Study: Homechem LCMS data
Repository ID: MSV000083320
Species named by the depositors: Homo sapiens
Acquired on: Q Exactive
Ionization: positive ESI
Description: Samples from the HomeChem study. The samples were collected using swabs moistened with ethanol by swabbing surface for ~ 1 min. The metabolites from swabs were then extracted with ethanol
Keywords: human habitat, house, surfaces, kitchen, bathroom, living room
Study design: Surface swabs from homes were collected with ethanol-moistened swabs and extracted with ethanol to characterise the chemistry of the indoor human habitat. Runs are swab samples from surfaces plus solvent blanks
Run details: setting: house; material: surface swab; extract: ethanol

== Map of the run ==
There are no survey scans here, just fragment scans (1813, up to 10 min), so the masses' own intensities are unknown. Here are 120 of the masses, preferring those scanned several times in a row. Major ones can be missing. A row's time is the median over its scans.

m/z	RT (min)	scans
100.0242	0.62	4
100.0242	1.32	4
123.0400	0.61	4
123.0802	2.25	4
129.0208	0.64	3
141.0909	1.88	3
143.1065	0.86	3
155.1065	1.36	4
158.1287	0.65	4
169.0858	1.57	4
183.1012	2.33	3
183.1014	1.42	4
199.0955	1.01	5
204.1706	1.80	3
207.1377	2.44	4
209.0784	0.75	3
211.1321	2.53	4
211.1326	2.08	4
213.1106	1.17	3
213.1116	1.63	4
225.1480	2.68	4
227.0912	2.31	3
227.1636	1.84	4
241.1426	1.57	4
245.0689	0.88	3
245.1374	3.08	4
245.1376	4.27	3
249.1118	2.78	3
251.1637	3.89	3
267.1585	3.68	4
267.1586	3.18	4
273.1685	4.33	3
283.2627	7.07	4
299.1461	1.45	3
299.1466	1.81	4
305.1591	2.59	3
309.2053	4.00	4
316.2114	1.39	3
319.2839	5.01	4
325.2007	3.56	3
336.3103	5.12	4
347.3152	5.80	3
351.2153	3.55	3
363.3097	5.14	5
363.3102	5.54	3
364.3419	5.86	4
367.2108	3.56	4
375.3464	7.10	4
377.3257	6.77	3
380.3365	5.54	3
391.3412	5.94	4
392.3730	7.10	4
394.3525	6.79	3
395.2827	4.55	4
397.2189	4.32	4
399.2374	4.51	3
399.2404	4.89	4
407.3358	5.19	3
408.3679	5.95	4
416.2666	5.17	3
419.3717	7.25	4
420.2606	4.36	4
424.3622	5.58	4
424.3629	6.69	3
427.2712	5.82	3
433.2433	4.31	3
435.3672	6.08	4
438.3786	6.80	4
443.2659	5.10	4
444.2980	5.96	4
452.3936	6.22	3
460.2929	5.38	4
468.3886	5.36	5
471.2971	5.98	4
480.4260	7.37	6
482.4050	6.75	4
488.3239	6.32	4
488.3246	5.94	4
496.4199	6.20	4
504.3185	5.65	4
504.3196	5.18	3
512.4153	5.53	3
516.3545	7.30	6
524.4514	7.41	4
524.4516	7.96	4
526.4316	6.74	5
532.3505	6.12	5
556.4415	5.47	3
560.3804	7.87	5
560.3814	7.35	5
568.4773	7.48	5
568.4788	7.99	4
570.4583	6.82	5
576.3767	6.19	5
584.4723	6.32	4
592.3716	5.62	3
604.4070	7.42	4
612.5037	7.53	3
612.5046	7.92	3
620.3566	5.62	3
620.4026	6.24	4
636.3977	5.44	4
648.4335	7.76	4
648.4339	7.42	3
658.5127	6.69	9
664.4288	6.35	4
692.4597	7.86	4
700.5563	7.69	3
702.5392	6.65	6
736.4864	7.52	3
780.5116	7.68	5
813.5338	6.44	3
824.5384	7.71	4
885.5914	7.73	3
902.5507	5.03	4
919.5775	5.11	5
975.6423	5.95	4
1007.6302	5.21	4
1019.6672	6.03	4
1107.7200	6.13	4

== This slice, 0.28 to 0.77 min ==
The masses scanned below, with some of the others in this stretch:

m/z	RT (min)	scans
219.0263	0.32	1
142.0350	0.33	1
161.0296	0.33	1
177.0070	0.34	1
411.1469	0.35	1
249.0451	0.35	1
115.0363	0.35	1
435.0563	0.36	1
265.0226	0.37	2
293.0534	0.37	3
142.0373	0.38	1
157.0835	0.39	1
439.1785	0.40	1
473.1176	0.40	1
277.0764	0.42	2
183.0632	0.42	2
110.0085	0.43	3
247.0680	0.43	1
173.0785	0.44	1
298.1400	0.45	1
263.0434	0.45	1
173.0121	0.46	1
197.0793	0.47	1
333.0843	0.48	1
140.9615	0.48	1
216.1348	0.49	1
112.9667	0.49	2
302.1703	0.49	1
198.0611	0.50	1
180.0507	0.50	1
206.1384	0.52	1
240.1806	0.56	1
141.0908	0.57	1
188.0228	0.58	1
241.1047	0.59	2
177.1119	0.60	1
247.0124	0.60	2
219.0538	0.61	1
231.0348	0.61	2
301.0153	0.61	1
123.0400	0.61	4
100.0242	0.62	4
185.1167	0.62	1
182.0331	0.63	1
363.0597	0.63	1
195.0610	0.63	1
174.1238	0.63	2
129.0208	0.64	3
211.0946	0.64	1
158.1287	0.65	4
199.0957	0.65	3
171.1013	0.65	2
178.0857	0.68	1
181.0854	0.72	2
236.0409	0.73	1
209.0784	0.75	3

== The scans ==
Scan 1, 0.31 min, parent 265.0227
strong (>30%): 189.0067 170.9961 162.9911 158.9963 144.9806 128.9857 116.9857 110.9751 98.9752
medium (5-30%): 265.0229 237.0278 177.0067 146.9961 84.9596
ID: Reads as calcium adduct ion (CaC7H13O8+). Confidence 0.97.

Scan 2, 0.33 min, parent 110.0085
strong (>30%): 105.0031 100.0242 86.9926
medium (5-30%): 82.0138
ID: Reads as magnesium adduct ion (MgC3H4NO2+). Confidence 0.96.

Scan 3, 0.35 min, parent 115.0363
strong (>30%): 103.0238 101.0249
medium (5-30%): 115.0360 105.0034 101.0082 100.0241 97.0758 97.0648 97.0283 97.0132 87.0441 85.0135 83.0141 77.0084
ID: Unknown.

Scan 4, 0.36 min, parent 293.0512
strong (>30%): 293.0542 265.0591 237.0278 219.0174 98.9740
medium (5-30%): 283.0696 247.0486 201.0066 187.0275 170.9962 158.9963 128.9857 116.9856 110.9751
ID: Reads as calcium adduct ion (CaC9H17O8+). Confidence 0.96.

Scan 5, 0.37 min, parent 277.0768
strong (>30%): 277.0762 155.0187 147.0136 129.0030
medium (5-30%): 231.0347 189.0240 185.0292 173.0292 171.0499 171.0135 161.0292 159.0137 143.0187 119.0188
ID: Losses from the precursor: C2H6O to 231.0347.

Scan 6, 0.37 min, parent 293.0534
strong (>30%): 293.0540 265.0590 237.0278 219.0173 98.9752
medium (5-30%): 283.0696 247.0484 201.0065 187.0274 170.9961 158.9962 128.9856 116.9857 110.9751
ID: Reads as calcium adduct ion (CaC9H17O8+). Confidence 0.96.

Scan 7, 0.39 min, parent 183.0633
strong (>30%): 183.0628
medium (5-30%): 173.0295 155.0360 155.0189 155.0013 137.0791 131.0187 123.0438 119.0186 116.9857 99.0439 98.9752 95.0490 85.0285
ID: Low-mass fragments fit 123.0438 C7H7O2+, 99.0439 C5H7O2+, 95.0490 C6H7O+, 85.0285 C4H5O2+.

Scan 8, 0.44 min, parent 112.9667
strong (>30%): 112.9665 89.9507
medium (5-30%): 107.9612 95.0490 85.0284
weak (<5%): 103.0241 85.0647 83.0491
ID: No annotation.

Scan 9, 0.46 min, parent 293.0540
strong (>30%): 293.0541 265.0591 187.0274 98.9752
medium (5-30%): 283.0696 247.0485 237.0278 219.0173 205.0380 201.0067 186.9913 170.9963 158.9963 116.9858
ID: Reads as calcium adduct ion (CaC9H17O8+). Confidence 0.96.

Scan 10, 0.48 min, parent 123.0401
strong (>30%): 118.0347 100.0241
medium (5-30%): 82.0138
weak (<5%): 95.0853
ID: Reads as magnesium adduct ion (MgC4H7N2O+). Confidence 0.75.

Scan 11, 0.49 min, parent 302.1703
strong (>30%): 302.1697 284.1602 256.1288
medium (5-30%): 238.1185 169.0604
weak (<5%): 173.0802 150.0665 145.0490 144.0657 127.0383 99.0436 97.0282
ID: Formula only (level 4): C13H23N3O5, [M+H]+.
Peak assignments:
302.1697 C13H24N3O5+ precursor
284.1602 C13H22N3O4+ (H2O lost)
256.1288 C11H18N3O4+ (C2H6O lost)
238.1185 C11H16N3O3+
173.0802 C8H13O4+
169.0604 C7H9N2O3+
145.0490 C6H9O4+
144.0657 C6H10NO3+
97.0282 C5H5O2+

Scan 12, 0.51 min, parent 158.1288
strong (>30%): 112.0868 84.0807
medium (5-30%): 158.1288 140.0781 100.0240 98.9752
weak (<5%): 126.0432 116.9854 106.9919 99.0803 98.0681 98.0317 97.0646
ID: Best ion formula, uncertain: C7H16N3O+. Confidence 0.81.
Peak assignments:
158.1288 C7H16N3O+ precursor
112.0868 C5H10N3+ (C2H6O lost)
99.0803 C6H11O+ (CH5N3 lost)
97.0646 C6H9O+ (CH7N3 lost)
84.0807 C5H10N+ (C2H6N2O lost)

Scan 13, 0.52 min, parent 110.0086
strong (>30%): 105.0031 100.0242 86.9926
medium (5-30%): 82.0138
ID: Reads as magnesium adduct ion (MgC3H4NO2+). Confidence 0.96.

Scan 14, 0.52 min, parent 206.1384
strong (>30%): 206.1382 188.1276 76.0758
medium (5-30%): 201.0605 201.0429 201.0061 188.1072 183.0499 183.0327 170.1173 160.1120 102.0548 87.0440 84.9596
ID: C9H19NO4, [M+H]+: Dexpanthenol or an isomer (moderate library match). CC(C)(CO)C(O)C(=O)NCCCO.
Peak assignments:
206.1382 C9H20NO4+ precursor
188.1276 C9H18NO3+ (H2O lost)
170.1173 C9H16NO2+ (2 H2O lost)
102.0548 C4H8NO2+
76.0758 C3H10NO+

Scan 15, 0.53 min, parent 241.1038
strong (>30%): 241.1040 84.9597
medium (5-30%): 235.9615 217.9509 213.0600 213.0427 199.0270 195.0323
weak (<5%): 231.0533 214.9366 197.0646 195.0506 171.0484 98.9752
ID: No confident match or formula.

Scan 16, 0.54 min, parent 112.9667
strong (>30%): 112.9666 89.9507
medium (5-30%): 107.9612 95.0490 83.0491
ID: Not annotated.

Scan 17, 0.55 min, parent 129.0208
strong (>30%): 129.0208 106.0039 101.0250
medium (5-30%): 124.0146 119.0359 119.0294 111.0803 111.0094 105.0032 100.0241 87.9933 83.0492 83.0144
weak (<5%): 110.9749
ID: Losses from the precursor: H2O to 111.0094, CO to 101.0250, CH2O2 to 83.0144.

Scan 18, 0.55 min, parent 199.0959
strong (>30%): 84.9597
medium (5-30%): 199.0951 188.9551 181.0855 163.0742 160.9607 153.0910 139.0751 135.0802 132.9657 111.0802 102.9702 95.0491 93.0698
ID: The ion is C10H15O4+. Some main peaks are unassigned, so the spectrum may be mixed.

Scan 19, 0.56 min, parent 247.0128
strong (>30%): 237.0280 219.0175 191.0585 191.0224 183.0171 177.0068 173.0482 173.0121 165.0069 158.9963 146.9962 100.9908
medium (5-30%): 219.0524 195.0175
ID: Likely metal adduct ion. Confidence 0.63.

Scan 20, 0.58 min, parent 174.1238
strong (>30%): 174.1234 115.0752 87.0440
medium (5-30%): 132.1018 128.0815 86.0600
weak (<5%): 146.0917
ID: Likely formula C7H15N3O2 ([M+H]+, ion C7H16N3O2+). Confidence 0.99.
Possible structures for C7H15N3O2 [M+H]+ (probability):
ethyl 4-(diaminomethylideneamino)butanoate, CCOC(=O)CCCNC(=N)N (in silico): 17%
something else: 83%
Peak assignments:
174.1234 C7H16N3O2+ precursor
132.1018 C6H14NO2+ (CH2N2 lost)
128.0815 C5H10N3O+ (C2H6O lost)
115.0752 C6H11O2+ (CH5N3 lost)
87.0440 C4H7O2+ (C3H9N3 lost)
86.0600 C4H8NO+ (C3H8N2O lost)

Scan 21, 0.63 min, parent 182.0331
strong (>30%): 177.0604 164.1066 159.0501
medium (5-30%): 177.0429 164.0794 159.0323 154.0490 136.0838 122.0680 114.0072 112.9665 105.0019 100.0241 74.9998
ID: Unassigned.

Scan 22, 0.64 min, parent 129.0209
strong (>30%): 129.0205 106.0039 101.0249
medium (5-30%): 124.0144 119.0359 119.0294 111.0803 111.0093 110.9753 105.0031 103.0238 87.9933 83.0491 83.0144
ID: Losses from the precursor: H2O to 111.0093, CO to 101.0249, CH2O2 to 83.0144.

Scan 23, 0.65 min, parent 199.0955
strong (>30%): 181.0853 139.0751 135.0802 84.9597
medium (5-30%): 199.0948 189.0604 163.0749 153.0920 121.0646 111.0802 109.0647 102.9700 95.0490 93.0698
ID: Likely formula C10H14O4 ([M+H]+, ion C10H15O4+). Confidence 0.71.
Possible structures for C10H14O4 [M+H]+ (probability):
1-(2-methyl-5-oxooxolan-2-yl)pentane-1,4-dione, CC(=O)CCC(=O)C1(C)CCC(=O)O1: 10%
2-[5-oxo-2-(3-oxobutyl)oxolan-2-yl]acetaldehyde, CC(=O)CCC1(CC=O)CCC(=O)O1: 3%
something else: 87%
Peak assignments:
199.0948 C10H15O4+ precursor
181.0853 C10H13O3+ (H2O lost)
163.0749 C10H11O2+ (2 H2O lost)
139.0751 C8H11O2+ (C2H4O2 lost)
135.0802 C9H11O+ (CH2O2 + H2O lost)
121.0646 C8H9O+ (C2H6O3 lost)
111.0802 C7H11O+ (C3H4O3 lost)
109.0647 C7H9O+ (C3H6O3 lost)
95.0490 C6H7O+
93.0698 C7H9+

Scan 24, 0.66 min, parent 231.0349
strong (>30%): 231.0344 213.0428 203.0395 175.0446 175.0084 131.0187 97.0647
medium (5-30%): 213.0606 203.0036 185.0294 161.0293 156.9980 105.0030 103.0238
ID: Losses from the precursor: CO to 203.0395, C2H4 to 203.0036, CH2O2 to 185.0294.

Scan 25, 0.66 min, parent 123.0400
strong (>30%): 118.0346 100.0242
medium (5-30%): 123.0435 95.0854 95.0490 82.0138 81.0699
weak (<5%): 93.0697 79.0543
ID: Reads as magnesium adduct ion (MgC4H7N2O+). Confidence 0.92.

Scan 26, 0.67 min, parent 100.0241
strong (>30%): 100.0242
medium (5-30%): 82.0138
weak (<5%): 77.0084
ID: Reads as magnesium adduct ion (MgC2H6NO2+). Confidence 0.55.

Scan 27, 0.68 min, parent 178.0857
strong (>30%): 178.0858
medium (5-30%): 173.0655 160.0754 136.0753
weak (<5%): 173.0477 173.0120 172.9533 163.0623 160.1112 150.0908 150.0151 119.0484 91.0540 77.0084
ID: Likely formula C10H11NO2 ([M+H]+, ion C10H12NO2+). Confidence 0.86.
Peak assignments:
178.0858 C10H12NO2+ precursor
163.0623 C9H9NO2+•
160.0754 C10H10NO+ (H2O lost)
150.0908 C9H12NO+ (CO lost)
136.0753 C8H10NO+ (C2H2O lost)
119.0484 C8H7O+ (C2H5NO lost)
91.0540 C7H7+ (C3H5NO2 lost)

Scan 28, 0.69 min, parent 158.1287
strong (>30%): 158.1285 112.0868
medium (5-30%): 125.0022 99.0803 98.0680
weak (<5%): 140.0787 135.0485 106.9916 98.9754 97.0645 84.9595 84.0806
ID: The ion is C7H16N3O+. Confidence 0.98.
Peak assignments:
158.1285 C7H16N3O+ precursor
112.0868 C5H10N3+ (C2H6O lost)
99.0803 C6H11O+ (CH5N3 lost)
97.0645 C6H9O+ (CH7N3 lost)
84.0806 C5H10N+ (C2H6N2O lost)

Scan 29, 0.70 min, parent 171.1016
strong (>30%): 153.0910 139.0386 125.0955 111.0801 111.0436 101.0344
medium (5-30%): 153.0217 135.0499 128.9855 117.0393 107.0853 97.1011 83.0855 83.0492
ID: Likely formula C9H14O3 ([M+H]+, ion C9H15O3+).

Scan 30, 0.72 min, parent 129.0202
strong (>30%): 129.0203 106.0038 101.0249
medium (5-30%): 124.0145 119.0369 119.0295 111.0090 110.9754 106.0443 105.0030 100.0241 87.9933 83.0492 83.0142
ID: Losses from the precursor: H2O to 111.0090, CO to 101.0249, CH2O2 to 83.0142.

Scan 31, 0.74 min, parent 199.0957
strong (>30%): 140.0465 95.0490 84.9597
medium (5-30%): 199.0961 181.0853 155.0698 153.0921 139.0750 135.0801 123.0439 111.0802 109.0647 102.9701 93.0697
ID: The ion is C10H15O4+. This scan alone may not settle the call. Confidence 0.93.
Possible structures for C10H14O4 [M+H]+ (probability):
1-(2-methyl-5-oxooxolan-2-yl)pentane-1,4-dione, CC(=O)CCC(=O)C1(C)CCC(=O)O1: 8%
2-[5-oxo-2-(3-oxobutyl)oxolan-2-yl]acetaldehyde, CC(=O)CCC1(CC=O)CCC(=O)O1: 3%
something else: 89%
Peak assignments:
199.0961 C10H15O4+ precursor
181.0853 C10H13O3+ (H2O lost)
155.0698 C8H11O3+ (C2H4O lost)
140.0465 C7H8O3+•
139.0750 C8H11O2+ (C2H4O2 lost)
135.0801 C9H11O+ (CH2O2 + H2O lost)
123.0439 C7H7O2+ (C3H8O2 lost)
111.0802 C7H11O+ (C3H4O3 lost)
109.0647 C7H9O+ (C3H6O3 lost)
95.0490 C6H7O+
93.0697 C7H9+

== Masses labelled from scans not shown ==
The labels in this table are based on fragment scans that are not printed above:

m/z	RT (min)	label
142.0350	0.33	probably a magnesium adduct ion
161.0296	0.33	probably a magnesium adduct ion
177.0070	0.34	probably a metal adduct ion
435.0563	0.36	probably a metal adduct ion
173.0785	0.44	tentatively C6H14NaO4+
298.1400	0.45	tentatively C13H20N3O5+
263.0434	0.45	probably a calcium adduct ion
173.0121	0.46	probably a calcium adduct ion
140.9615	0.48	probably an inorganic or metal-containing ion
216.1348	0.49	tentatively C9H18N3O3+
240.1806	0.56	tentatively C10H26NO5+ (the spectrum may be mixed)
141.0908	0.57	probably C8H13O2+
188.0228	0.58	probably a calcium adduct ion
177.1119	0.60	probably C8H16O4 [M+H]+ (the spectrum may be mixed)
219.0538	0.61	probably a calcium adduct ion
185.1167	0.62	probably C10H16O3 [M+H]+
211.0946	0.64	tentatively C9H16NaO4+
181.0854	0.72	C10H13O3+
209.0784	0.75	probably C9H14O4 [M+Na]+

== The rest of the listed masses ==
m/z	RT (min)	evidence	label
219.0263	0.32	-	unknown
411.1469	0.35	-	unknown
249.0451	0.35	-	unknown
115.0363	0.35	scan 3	unknown
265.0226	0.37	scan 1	probably a calcium adduct ion
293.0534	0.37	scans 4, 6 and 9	probably a calcium adduct ion
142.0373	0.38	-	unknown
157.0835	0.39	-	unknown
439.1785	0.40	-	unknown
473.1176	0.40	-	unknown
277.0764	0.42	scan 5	unknown
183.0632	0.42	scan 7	unknown
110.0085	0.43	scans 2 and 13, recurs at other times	probably a magnesium adduct ion (perhaps background, or a peak's tail)
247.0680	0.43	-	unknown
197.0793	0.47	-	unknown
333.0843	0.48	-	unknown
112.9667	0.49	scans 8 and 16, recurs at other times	unknown (perhaps background, or a peak's tail)
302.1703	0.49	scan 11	probably C13H23N3O5 [M+H]+
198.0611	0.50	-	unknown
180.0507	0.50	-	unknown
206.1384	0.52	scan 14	tentatively Dexpanthenol or an isomer, C9H19NO4 [M+H]+
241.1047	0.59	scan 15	unknown
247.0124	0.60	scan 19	probably a metal adduct ion
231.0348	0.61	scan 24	unknown
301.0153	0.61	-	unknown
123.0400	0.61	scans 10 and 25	probably a magnesium adduct ion
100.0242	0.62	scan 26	probably a magnesium adduct ion
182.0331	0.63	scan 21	unknown
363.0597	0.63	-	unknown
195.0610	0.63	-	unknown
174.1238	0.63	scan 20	probably C7H15N3O2 [M+H]+
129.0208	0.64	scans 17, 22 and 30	unknown
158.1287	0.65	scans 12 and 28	tentatively C7H16N3O+
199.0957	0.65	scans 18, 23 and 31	probably C10H14O4 [M+H]+
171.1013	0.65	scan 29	probably C9H14O3 [M+H]+
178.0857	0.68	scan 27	probably C10H11NO2 [M+H]+
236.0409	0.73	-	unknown